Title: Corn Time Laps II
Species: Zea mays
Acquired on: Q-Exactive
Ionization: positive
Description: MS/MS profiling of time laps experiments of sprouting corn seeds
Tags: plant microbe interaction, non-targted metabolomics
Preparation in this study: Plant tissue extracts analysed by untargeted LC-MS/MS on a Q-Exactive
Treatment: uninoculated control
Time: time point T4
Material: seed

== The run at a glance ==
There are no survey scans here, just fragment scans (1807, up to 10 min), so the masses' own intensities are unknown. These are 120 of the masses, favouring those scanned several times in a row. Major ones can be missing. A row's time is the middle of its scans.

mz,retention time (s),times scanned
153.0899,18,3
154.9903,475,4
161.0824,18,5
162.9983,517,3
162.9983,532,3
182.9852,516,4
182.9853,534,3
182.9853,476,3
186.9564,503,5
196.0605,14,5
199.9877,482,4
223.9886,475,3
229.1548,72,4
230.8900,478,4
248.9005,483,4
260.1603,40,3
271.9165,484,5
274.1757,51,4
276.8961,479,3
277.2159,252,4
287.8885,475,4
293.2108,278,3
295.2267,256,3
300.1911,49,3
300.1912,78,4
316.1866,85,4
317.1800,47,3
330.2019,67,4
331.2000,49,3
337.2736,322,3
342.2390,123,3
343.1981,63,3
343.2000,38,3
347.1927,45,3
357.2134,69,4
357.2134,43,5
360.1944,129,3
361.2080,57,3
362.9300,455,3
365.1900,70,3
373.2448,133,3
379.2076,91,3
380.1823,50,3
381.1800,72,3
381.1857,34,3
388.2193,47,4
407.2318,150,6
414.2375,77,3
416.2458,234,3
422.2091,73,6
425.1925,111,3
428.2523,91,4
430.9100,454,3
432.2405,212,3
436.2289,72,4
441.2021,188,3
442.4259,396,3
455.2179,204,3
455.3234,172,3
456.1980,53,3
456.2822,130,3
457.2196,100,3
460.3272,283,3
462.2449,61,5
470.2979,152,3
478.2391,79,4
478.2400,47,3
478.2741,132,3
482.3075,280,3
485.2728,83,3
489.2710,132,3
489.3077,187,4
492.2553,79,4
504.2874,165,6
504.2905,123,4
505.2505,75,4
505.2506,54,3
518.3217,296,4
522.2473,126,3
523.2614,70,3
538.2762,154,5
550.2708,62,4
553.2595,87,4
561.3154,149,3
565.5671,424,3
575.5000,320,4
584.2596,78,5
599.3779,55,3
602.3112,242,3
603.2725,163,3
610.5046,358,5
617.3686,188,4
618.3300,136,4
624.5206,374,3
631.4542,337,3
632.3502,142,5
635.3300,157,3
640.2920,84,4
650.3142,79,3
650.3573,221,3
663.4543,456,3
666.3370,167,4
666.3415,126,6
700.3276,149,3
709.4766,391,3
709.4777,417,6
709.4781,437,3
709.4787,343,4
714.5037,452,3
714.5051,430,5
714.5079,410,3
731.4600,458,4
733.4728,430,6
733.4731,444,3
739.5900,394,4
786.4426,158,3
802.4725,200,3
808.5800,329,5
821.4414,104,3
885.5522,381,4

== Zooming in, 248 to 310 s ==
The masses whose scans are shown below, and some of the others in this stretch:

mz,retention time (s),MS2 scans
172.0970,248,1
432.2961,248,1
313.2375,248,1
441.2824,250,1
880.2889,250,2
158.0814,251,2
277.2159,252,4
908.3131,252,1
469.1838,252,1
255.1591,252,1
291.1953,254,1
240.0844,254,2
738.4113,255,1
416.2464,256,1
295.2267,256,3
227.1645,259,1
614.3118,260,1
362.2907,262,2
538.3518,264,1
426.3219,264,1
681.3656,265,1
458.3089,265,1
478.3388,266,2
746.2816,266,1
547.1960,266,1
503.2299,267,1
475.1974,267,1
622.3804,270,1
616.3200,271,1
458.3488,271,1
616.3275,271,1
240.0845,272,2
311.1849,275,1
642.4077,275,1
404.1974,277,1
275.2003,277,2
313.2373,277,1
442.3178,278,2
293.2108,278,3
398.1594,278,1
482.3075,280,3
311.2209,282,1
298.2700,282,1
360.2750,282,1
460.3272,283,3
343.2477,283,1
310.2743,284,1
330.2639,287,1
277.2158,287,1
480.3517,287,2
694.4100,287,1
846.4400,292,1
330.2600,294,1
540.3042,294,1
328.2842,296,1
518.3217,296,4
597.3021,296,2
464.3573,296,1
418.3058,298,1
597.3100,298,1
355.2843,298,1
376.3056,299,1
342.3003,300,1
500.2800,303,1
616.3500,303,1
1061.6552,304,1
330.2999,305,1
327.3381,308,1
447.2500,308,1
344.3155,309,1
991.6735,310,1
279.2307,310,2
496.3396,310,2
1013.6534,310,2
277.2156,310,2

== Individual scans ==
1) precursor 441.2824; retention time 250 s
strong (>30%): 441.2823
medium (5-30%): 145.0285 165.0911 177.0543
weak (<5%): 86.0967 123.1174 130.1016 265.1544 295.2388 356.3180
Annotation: Low-mass fragments fit 123.1174 C9H15+, 86.0967 C5H12N+.

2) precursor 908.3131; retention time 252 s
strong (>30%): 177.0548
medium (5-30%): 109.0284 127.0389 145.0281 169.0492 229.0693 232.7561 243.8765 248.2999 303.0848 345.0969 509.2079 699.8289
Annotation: C42H54NO21+; most likely C42H50O21 as [M+NH4]+. No structure assigned. (p = 0.90). Likely class: Carboxylic acids and derivatives.
Peak assignments:
  109.0284 C6H5O2+
  127.0389 C6H7O3+
  145.0281 C9H5O2+
  169.0492 C8H9O4+
  177.0548 C10H9O3+
  303.0848 C16H15O6+
  345.0969 C18H17O7+
  509.2079 C18H37O16+

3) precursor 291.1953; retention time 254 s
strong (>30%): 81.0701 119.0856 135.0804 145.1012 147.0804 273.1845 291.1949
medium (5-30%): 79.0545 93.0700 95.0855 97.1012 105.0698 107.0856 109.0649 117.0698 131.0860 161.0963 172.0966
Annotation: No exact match. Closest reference: FA 18:2;O3 ([M+H-2H2O]+ 293.2111), shifted by -2.0157 (-H2). That gives C18H27O3+. The link is tentative.
Peak assignments:
  79.0545 C6H7+
  81.0701 C6H9+
  93.0700 C7H9+
  95.0855 C7H11+
  97.1012 C7H13+
  105.0698 C8H9+
  107.0856 C8H11+
  109.0649 C7H9O+
  117.0698 C9H9+
  119.0856 C9H11+
  131.0860 C10H11+
  135.0804 C9H11O+
  145.1012 C11H13+
  147.0804 C10H11O+
  161.0963 C11H13O+
  273.1845 C18H25O2+ (loss of H2O)
  291.1949 precursor

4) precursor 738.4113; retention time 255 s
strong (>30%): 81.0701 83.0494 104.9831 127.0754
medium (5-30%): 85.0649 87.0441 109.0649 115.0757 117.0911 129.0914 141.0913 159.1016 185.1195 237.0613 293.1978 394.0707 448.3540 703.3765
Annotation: Low-mass fragments fit 141.0913 C8H13O2+, 129.0914 C7H13O2+, 115.0757 C6H11O2+, 87.0441 C4H7O2+, 83.0494 C5H7O+, 81.0701 C6H9+.

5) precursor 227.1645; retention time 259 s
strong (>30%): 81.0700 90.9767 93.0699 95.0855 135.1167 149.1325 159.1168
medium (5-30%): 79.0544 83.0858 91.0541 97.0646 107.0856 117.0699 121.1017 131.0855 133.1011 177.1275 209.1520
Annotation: C13H23O3+; most likely C13H22O3 as [M+H]+. No structure assigned. (p = 0.92).
Peak assignments:
  79.0544 C6H7+
  81.0700 C6H9+
  83.0858 C6H11+
  91.0541 C7H7+
  93.0699 C7H9+
  95.0855 C7H11+
  97.0646 C6H9O+
  107.0856 C8H11+
  117.0699 C9H9+
  121.1017 C9H13+
  131.0855 C10H11+
  133.1011 C10H13+
  135.1167 C10H15+ (loss of C3H8O3)
  149.1325 C11H17+ (loss of C2H6O3)
  159.1168 C12H15+
  177.1275 C12H17O+

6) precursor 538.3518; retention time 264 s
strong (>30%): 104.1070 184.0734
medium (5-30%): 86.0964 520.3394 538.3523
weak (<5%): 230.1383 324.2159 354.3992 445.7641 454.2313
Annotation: Likely the lipid LPC 18:1;O (C26H52NO8P, [M+H]+). (p = 0.89).
Peak assignments:
  86.0964 C5H12N+
  104.1070 C5H14NO+
  184.0734 C5H15NO4P+
  520.3394 C26H51NO7P+ (loss of H2O)
  538.3523 precursor

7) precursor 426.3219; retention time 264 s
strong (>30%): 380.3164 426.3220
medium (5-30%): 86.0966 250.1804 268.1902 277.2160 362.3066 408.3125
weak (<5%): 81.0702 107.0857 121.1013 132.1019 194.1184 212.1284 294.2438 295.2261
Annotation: C24H44NO5+; most likely C24H43NO5 as [M+H]+. No structure assigned. (p = 0.89).
Peak assignments:
  86.0966 C5H12N+
  132.1019 C6H14NO2+
  250.1804 C15H24NO2+
  268.1902 C15H26NO3+
  277.2160 C18H29O2+
  362.3066 C23H40NO2+ (loss of CH2O2 + H2O)
  380.3164 C23H42NO3+ (loss of CH2O2)
  408.3125 C24H42NO4+ (loss of H2O)
  426.3220 precursor

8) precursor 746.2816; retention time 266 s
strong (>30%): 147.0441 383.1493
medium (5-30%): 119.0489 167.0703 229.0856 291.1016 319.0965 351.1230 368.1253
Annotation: C40H44NO13+; most likely C40H40O13 as [M+NH4]+. No structure assigned. (p = 0.99).
Peak assignments:
  119.0489 C8H7O+
  147.0441 C9H7O2+
  167.0703 C9H11O3+
  229.0856 C14H13O3+
  291.1016 C19H15O3+
  319.0965 C20H15O4+
  351.1230 C21H19O5+
  383.1493 C22H23O6+

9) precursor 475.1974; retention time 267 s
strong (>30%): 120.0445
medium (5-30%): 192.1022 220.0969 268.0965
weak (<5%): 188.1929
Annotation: Best ion formula, uncertain: C26H27N4O5+. (p = 0.51).
Peak assignments:
  120.0445 C7H6NO+
  192.1022 C11H14NO2+
  220.0969 C12H14NO3+
  268.0965 C16H14NO3+

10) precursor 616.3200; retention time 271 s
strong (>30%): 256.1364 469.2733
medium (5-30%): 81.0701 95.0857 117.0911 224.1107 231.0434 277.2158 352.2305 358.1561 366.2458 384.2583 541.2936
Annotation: Low-mass fragments fit 95.0857 C7H11+, 81.0701 C6H9+.

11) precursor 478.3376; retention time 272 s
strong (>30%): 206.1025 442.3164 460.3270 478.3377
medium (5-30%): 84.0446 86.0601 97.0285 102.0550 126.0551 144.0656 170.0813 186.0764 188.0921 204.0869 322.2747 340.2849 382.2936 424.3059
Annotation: C24H48NO8+; most likely C24H47NO8 as [M+H]+. No structure assigned. (p = 0.96).
Peak assignments:
  84.0446 C4H6NO+
  86.0601 C4H8NO+
  97.0285 C5H5O2+
  102.0550 C4H8NO2+
  126.0551 C6H8NO2+
  144.0656 C6H10NO3+
  170.0813 C8H12NO3+
  186.0764 C8H12NO4+
  188.0921 C8H14NO4+
  204.0869 C8H14NO5+
  206.1025 C8H16NO5+
  340.2849 C20H38NO3+
  382.2936 C22H40NO4+
  424.3059 C24H42NO5+ (loss of 3 H2O)
  442.3164 C24H44NO6+ (loss of 2 H2O)
  460.3270 C24H46NO7+ (loss of H2O)
  478.3377 precursor

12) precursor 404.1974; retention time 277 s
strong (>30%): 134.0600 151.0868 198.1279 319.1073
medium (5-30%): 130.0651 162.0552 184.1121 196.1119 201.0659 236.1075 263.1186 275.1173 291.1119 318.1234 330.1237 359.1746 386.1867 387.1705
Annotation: C24H26N3O3+; most likely C24H25N3O3 as [M+H]+. No structure assigned. (p = 0.99).
Peak assignments:
  130.0651 C9H8N+
  134.0600 C8H8NO+
  151.0868 C8H11N2O+
  162.0552 C9H8NO2+
  184.1121 C13H14N+
  196.1119 C14H14N+
  198.1279 C14H16N+
  201.0659 C11H9N2O2+
  236.1075 C16H14NO+
  263.1186 C17H15N2O+
  275.1173 C18H15N2O+
  291.1119 C18H15N2O2+
  318.1234 C19H16N3O2+ (loss of C5H10O)
  319.1073 C19H15N2O3+ (loss of C5H11N)
  330.1237 C20H16N3O2+ (loss of C4H10O)
  359.1746 C23H23N2O2+ (loss of CH3NO)
  386.1867 C24H24N3O2+ (loss of H2O)
  387.1705 C24H23N2O3+ (loss of NH3)
Chance of each structure for C24H25N3O3 [M+H]+:
  C=CC(C)(C)C12CC3(O)C(=O)N(C)c4ccccc4C(=O)N3C1Nc1ccccc12: 12%
  CC(C)=CCn1cc(CC2(O)NC(=O)c3ccccc3N(C)C2=O)c2ccccc21 (in silico): 3%
  other: 85%

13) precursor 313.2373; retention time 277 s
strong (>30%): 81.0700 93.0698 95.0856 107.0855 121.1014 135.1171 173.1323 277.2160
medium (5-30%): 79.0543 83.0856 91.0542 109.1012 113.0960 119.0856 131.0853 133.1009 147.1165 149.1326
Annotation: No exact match. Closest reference: FA 18:2;O3 ([M+H-H2O]+ 311.2217), shifted by +2.0157 (+H2). Ion formula C18H33O4+. Suggests two more hydrogens (a reduced form). The formula is firmer than the structure.
Peak assignments:
  79.0543 C6H7+
  81.0700 C6H9+
  83.0856 C6H11+
  91.0542 C7H7+
  93.0698 C7H9+
  95.0856 C7H11+
  107.0855 C8H11+
  109.1012 C8H13+
  113.0960 C7H13O+
  119.0856 C9H11+
  121.1014 C9H13+
  131.0853 C10H11+
  133.1009 C10H13+
  135.1171 C10H15+
  147.1165 C11H15+
  149.1326 C11H17+
  277.2160 C18H29O2+ (loss of 2 H2O)

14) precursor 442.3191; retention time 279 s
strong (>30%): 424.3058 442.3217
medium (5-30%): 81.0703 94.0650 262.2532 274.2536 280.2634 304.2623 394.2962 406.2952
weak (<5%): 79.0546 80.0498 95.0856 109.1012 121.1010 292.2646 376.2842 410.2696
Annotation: C24H44NO6+; most likely C24H43NO6 as [M+H]+. No structure assigned. (p = 0.73).
Peak assignments:
  81.0703 C6H9+
  94.0650 C6H8N+
  95.0856 C7H11+
  109.1012 C8H13+
  121.1010 C9H13+
  262.2532 C18H32N+
  274.2536 C19H32N+
  280.2634 C18H34NO+
  304.2623 C20H34NO+
  394.2962 C23H40NO4+ (loss of CH4O2)
  406.2952 C24H40NO4+ (loss of 2 H2O)
  424.3058 C24H42NO5+ (loss of H2O)
  442.3217 precursor

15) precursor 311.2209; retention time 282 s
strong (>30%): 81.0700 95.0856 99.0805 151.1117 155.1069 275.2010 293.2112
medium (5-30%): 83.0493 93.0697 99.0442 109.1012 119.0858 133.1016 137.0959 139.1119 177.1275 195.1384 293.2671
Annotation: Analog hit: FA 18:2;O | [M+H]+ | delta +13.9793 | +O -H2. Ion C18H31O4+, neutral C18H30O4. The scaffold is a hypothesis.
Peak assignments:
  81.0700 C6H9+
  93.0697 C7H9+
  95.0856 C7H11+
  99.0805 C6H11O+
  109.1012 C8H13+
  119.0858 C9H11+
  133.1016 C10H13+
  137.0959 C9H13O+
  139.1119 C9H15O+
  151.1117 C10H15O+
  177.1275 C12H17O+
  195.1384 C12H19O2+
  275.2010 C18H27O2+ (loss of 2 H2O)
  293.2112 C18H29O3+ (loss of H2O)

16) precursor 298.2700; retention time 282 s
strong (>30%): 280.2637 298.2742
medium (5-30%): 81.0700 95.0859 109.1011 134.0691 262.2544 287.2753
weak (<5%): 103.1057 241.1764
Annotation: Low-mass fragments fit 95.0859 C7H11+, 81.0700 C6H9+.

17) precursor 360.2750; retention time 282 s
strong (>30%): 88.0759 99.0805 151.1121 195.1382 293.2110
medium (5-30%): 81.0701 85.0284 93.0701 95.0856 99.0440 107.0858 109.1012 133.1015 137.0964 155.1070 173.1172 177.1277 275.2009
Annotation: The ion is C19H38NO5+. (p = 1.00).
Peak assignments:
  81.0701 C6H9+
  85.0284 C4H5O2+
  93.0701 C7H9+
  95.0856 C7H11+
  99.0440 C5H7O2+
  99.0805 C6H11O+
  107.0858 C8H11+
  109.1012 C8H13+
  133.1015 C10H13+
  137.0964 C9H13O+
  151.1121 C10H15O+
  155.1070 C9H15O2+
  173.1172 C9H17O3+
  177.1277 C12H17O+
  195.1382 C12H19O2+
  275.2009 C18H27O2+
  293.2110 C18H29O3+

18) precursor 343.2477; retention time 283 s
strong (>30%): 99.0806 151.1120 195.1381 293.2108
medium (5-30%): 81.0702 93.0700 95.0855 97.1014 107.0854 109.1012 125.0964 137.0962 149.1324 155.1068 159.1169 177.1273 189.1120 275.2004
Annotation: Tentatively the lipid FA 18:2;O3 methyl ester (C19H34O5, [M+H]+). (p = 0.51).
Peak assignments:
  81.0702 C6H9+
  93.0700 C7H9+
  95.0855 C7H11+
  97.1014 C7H13+
  99.0806 C6H11O+
  107.0854 C8H11+
  109.1012 C8H13+
  125.0964 C8H13O+
  137.0962 C9H13O+
  149.1324 C11H17+
  151.1120 C10H15O+
  155.1068 C9H15O2+
  159.1169 C12H15+
  177.1273 C12H17O+
  189.1120 C9H17O4+
  195.1381 C12H19O2+
  275.2004 C18H27O2+
  293.2108 C18H29O3+

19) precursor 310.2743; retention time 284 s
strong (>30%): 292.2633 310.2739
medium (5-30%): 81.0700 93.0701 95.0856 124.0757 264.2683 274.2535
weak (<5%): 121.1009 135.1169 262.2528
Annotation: The ion is C19H36NO2+. (p = 0.99).
Peak assignments:
  81.0700 C6H9+
  93.0701 C7H9+
  95.0856 C7H11+
  121.1009 C9H13+
  124.0757 C7H10NO+
  262.2528 C18H32N+ (loss of CH4O2)
  264.2683 C18H34N+ (loss of CH2O2)
  274.2535 C19H32N+ (loss of 2 H2O)
  292.2633 C19H34NO+ (loss of H2O)
  310.2739 precursor

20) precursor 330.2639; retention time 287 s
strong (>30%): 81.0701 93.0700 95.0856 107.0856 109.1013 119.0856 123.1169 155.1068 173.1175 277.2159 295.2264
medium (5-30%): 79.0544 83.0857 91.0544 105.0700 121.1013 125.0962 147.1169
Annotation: C18H36NO4+; most likely C18H32O4 as [M+NH4]+. No structure assigned. (p = 0.96).
Peak assignments:
  79.0544 C6H7+
  81.0701 C6H9+
  83.0857 C6H11+
  91.0544 C7H7+
  93.0700 C7H9+
  95.0856 C7H11+
  105.0700 C8H9+
  107.0856 C8H11+
  109.1013 C8H13+
  119.0856 C9H11+
  121.1013 C9H13+
  123.1169 C9H15+
  125.0962 C8H13O+
  147.1169 C11H15+
  155.1068 C9H15O2+
  173.1175 C9H17O3+
  277.2159 C18H29O2+ (loss of 2 H2O + NH3)
  295.2264 C18H31O3+ (loss of H2O + NH3)

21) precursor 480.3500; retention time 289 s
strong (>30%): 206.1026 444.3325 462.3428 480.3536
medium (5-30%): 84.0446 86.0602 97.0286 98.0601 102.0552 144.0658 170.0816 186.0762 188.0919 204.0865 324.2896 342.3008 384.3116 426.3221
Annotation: C24H50NO8+; most likely C24H49NO8 as [M+H]+. No structure assigned. (p = 0.98).
Peak assignments:
  84.0446 C4H6NO+
  86.0602 C4H8NO+
  97.0286 C5H5O2+
  98.0601 C5H8NO+
  102.0552 C4H8NO2+
  144.0658 C6H10NO3+
  170.0816 C8H12NO3+
  186.0762 C8H12NO4+
  188.0919 C8H14NO4+
  204.0865 C8H14NO5+
  206.1026 C8H16NO5+
  342.3008 C20H40NO3+
  384.3116 C22H42NO4+
  426.3221 C24H44NO5+ (loss of 3 H2O)
  444.3325 C24H46NO6+ (loss of 2 H2O)
  462.3428 C24H48NO7+ (loss of H2O)
  480.3536 precursor

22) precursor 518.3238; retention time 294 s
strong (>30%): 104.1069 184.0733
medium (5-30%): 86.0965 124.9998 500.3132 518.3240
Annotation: LPC 18:3, C26H48NO7P, [M+H]+; lysophosphatidylcholine by its class-specific fragments. The chain is known only by its carbons and double bonds.
Peak assignments:
  86.0965 C5H12N+
  104.1069 C5H14NO+
  124.9998 C2H6O4P+
  184.0733 C5H15NO4P+
  500.3132 C26H47NO6P+ (loss of H2O)
  518.3240 precursor

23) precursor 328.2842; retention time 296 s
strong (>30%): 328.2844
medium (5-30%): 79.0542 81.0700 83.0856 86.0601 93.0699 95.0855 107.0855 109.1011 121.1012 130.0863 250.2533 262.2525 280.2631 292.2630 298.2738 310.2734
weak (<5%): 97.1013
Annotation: The ion is C19H38NO3+. (p = 0.99).
Peak assignments:
  79.0542 C6H7+
  81.0700 C6H9+
  83.0856 C6H11+
  86.0601 C4H8NO+
  93.0699 C7H9+
  95.0855 C7H11+
  97.1013 C7H13+
  107.0855 C8H11+
  109.1011 C8H13+
  121.1012 C9H13+
  130.0863 C6H12NO2+
  250.2533 C17H32N+ (loss of C2H6O3)
  262.2525 C18H32N+
  280.2631 C18H34NO+ (loss of CH4O2)
  292.2630 C19H34NO+ (loss of 2 H2O)
  298.2738 C18H36NO2+ (loss of CH2O)
  310.2734 C19H36NO2+ (loss of H2O)
  328.2844 precursor

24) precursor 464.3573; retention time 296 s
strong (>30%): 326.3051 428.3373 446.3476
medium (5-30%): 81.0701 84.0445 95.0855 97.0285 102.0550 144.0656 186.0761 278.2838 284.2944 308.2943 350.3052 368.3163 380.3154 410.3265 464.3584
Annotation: C24H50NO7+; most likely C24H49NO7 as [M+H]+. No structure assigned. (p = 0.99).
Peak assignments:
  81.0701 C6H9+
  84.0445 C4H6NO+
  95.0855 C7H11+
  97.0285 C5H5O2+
  102.0550 C4H8NO2+
  144.0656 C6H10NO3+
  186.0761 C8H12NO4+
  284.2944 C18H38NO+
  326.3051 C20H40NO2+
  350.3052 C22H40NO2+
  368.3163 C22H42NO3+
  380.3154 C23H42NO3+
  410.3265 C24H44NO4+ (loss of 3 H2O)
  428.3373 C24H46NO5+ (loss of 2 H2O)
  446.3476 C24H48NO6+ (loss of H2O)
  464.3584 precursor

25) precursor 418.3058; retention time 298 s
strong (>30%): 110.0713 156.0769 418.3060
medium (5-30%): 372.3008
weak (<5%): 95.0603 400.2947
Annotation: C24H40N3O3+; most likely C24H39N3O3 as [M+H]+. No structure assigned. (p = 0.99). Likely class: Carboxylic acids and derivatives.
Peak assignments:
  110.0713 C5H8N3+
  156.0769 C6H10N3O2+
  372.3008 C23H38N3O+ (loss of CH2O2)
  418.3060 precursor

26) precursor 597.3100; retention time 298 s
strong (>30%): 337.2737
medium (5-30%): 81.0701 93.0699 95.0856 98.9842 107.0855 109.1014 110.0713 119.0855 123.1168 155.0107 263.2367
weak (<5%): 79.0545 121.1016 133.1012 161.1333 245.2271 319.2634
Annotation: Low-mass fragments fit 123.1168 C9H15+, 119.0855 C9H11+, 109.1014 C8H13+, 107.0855 C8H11+, 95.0856 C7H11+, 93.0699 C7H9+, 81.0701 C6H9+.

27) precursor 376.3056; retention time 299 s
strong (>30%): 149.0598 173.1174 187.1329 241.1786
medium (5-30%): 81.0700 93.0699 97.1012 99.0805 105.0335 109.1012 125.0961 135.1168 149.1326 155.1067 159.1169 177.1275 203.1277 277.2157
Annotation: C20H42NO5+; most likely C20H38O5 as [M+NH4]+. No structure assigned. (p = 0.89).
Peak assignments:
  81.0700 C6H9+
  93.0699 C7H9+
  97.1012 C7H13+
  99.0805 C6H11O+
  105.0335 C7H5O+
  109.1012 C8H13+
  125.0961 C8H13O+
  135.1168 C10H15+
  149.0598 C9H9O2+
  149.1326 C11H17+
  155.1067 C9H15O2+
  159.1169 C12H15+
  173.1174 C9H17O3+
  177.1275 C12H17O+
  187.1329 C10H19O3+
  203.1277 C10H19O4+
  277.2157 C18H29O2+

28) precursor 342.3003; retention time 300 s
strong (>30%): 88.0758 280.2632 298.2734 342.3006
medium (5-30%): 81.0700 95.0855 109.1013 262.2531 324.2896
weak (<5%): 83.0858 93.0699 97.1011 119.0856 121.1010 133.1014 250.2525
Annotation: The ion is C20H40NO3+. (p = 0.97).
Peak assignments:
  81.0700 C6H9+
  83.0858 C6H11+
  88.0758 C4H10NO+
  93.0699 C7H9+
  95.0855 C7H11+
  109.1013 C8H13+
  250.2525 C17H32N+ (loss of C3H8O3)
  262.2531 C18H32N+
  280.2632 C18H34NO+ (loss of C2H6O2)
  298.2734 C18H36NO2+ (loss of C2H4O)
  324.2896 C20H38NO2+ (loss of H2O)
  342.3006 precursor

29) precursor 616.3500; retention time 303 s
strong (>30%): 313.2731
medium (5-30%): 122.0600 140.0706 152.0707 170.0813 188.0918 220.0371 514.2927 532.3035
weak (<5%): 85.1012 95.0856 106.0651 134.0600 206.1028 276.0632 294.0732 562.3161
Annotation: C27H55NO12P+; most likely C27H54NO12P as [M+H]+. No structure assigned. (p = 0.94). Likely class: Glycerophospholipids.
Peak assignments:
  95.0856 C7H11+
  106.0651 C7H8N+
  122.0600 C7H8NO+
  140.0706 C7H10NO2+
  152.0707 C8H10NO2+
  170.0813 C8H12NO3+
  188.0918 C8H14NO4+
  206.1028 C8H16NO5+
  220.0371 C7H11NO5P+
  313.2731 C19H37O3+
  514.2927 C26H45NO7P+
  532.3035 C26H47NO8P+
Chance of each structure for C27H54NO12P [M+H]+:
  CCCCCCCCCCCCCCCC(=O)OCC(O)COP(=O)(O)OCCNCC1(O)OCC(O)C(O)C1O: 24%
  CCCCCCCCCCCCCCCC(=O)OC(CO)COP(=O)(O)OCCNCC1(O)OCC(O)C(O)C1O: 9%
  other: 67%

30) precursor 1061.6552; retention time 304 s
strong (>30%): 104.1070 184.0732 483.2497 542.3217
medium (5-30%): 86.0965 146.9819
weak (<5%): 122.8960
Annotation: Best ion formula, uncertain: C52H100N2NaO14P2+. (p = 0.57).
Peak assignments:
  86.0965 C5H12N+
  104.1070 C5H14NO+
  146.9819 C2H5NaO4P+

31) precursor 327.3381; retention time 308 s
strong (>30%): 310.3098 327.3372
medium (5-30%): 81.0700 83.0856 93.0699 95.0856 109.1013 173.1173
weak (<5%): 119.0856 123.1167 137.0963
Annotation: C20H43N2O+; most likely C20H42N2O as [M+H]+. No structure assigned. (p = 0.97). Likely class: Fatty Acyls.
Peak assignments:
  81.0700 C6H9+
  83.0856 C6H11+
  93.0699 C7H9+
  95.0856 C7H11+
  109.1013 C8H13+
  310.3098 C20H40NO+ (loss of NH3)
  327.3372 precursor

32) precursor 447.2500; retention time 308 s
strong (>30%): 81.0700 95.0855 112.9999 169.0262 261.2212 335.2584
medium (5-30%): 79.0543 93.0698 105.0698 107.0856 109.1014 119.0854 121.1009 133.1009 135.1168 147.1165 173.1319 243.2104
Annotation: C22H40O7P+; most likely C22H39O7P as [M+H]+. No structure assigned. (p = 0.96). Likely class: Glycerophospholipids.
Peak assignments:
  79.0543 C6H7+
  81.0700 C6H9+
  93.0698 C7H9+
  95.0855 C7H11+
  105.0698 C8H9+
  107.0856 C8H11+
  109.1014 C8H13+
  112.9999 CH6O4P+
  119.0854 C9H11+
  121.1009 C9H13+
  133.1009 C10H13+
  135.1168 C10H15+
  147.1165 C11H15+
  169.0262 C4H10O5P+
  173.1319 C13H17+
  243.2104 C18H27+
  261.2212 C18H29O+
  335.2584 C21H35O3+
Chance of each structure for C22H39O7P [M+H]+:
  CCC=CCC=CCC=CCCCCCCCC(=O)OCC(O)COP(=O)(O)OC (in silico): 11%
  CCC=CCC=CCC=CCCCCCCCC(=O)OC(CO)COP(=O)(O)OC (in silico): 4%
  other: 85%

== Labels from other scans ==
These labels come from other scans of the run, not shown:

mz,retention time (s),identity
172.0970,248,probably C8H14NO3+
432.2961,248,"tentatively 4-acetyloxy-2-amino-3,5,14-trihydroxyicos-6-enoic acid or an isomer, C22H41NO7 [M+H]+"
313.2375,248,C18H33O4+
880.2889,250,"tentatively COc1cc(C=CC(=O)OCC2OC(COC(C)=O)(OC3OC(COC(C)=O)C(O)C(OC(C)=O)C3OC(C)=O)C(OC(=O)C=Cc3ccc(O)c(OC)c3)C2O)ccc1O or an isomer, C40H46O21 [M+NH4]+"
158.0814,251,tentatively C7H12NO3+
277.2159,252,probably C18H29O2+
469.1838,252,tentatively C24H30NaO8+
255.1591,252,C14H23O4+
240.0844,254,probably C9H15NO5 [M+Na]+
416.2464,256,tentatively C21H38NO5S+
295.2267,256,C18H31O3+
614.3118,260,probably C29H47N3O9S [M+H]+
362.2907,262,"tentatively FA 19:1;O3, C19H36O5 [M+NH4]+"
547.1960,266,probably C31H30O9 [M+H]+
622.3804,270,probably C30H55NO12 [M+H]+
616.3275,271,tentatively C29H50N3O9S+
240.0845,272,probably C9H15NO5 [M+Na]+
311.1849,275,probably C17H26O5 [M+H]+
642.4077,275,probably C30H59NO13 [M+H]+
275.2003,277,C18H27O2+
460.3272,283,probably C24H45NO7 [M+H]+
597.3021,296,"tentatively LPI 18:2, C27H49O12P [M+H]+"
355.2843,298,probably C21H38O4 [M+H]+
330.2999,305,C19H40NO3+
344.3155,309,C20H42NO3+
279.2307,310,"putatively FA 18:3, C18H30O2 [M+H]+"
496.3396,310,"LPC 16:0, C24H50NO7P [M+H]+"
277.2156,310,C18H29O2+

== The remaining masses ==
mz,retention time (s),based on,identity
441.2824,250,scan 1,unlabelled
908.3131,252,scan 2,probably C42H50O21 [M+NH4]+
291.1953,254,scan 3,C18H27O3+
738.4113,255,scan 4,unlabelled
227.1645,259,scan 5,probably C13H22O3 [M+H]+
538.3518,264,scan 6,"likely LPC 18:1;O, C26H52NO8P [M+H]+"
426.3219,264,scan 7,probably C24H43NO5 [M+H]+
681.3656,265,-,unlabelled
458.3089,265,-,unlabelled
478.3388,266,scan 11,probably C24H47NO8 [M+H]+
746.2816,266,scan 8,probably C40H40O13 [M+NH4]+
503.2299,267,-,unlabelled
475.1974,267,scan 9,tentatively C26H27N4O5+
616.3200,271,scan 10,unlabelled
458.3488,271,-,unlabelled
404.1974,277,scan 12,probably C24H25N3O3 [M+H]+
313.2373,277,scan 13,C18H33O4+
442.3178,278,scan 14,probably C24H43NO6 [M+H]+
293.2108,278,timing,probably [M+H-H2O]+ of the molecule that gives 311.2209 (C18H30O4)
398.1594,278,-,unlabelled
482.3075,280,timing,probably [M+Na]+ of the molecule that gives 460.3272 (C24H45NO7)
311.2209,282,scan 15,probably C18H30O4 [M+H]+
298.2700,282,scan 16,unlabelled
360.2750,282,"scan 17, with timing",probably [M+NH4]+ of the molecule that gives 343.2477 (tentatively FA 18:2;O3 methyl ester)
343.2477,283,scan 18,"tentatively FA 18:2;O3 methyl ester, C19H34O5 [M+H]+"
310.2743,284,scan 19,C19H36NO2+
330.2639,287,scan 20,probably C18H32O4 [M+NH4]+
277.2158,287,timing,probably [M+H-2H2O]+ of the molecule that gives 330.2639 (C18H32O4)
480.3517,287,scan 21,probably C24H49NO8 [M+H]+
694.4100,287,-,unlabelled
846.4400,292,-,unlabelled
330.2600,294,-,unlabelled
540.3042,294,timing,probably [M+Na]+ of the molecule that gives 518.3217 (LPC 18:3)
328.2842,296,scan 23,C19H38NO3+
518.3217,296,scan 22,"LPC 18:3, C26H48NO7P [M+H]+"
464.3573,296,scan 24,probably C24H49NO7 [M+H]+
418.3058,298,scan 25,probably C24H39N3O3 [M+H]+
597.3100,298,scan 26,unlabelled
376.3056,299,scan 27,probably C20H38O5 [M+NH4]+
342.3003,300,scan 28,C20H40NO3+
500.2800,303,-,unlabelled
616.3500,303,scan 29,probably C27H54NO12P [M+H]+
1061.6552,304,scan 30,tentatively C52H100N2NaO14P2+
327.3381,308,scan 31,probably C20H42N2O [M+H]+
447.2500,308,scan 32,probably C22H39O7P [M+H]+
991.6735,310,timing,probably [2M+H]+ of the molecule that gives 496.3396 (LPC 16:0)
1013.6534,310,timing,probably [2M+Na]+ of the molecule that gives 496.3396 (LPC 16:0)

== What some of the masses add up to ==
- At 282 s, 2 masses probably come from one molecule, C18H30O4: 311.2209 [M+H]+ and 293.2108 [M+H-H2O]+.
- At 283 s, 2 masses probably come from one molecule, C24H45NO7: 460.3272 [M+H]+ and 482.3075 [M+Na]+.
- At 283 s, 2 masses probably come from one molecule, tentatively FA 18:2;O3 methyl ester (C19H34O5): 343.2477 [M+H]+ and 360.2750 [M+NH4]+.
- At 287 s, 2 masses probably come from one molecule, C18H32O4: 330.2639 [M+NH4]+ and 277.2158 [M+H-2H2O]+.
- At 296 s, 2 masses probably come from one molecule, LPC 18:3 (C26H48NO7P): 518.3217 [M+H]+ and 540.3042 [M+Na]+.
- At 310 s, 3 masses probably come from one molecule, LPC 16:0 (C24H50NO7P): 496.3396 [M+H]+, 991.6735 [2M+H]+ and 1013.6534 [2M+Na]+.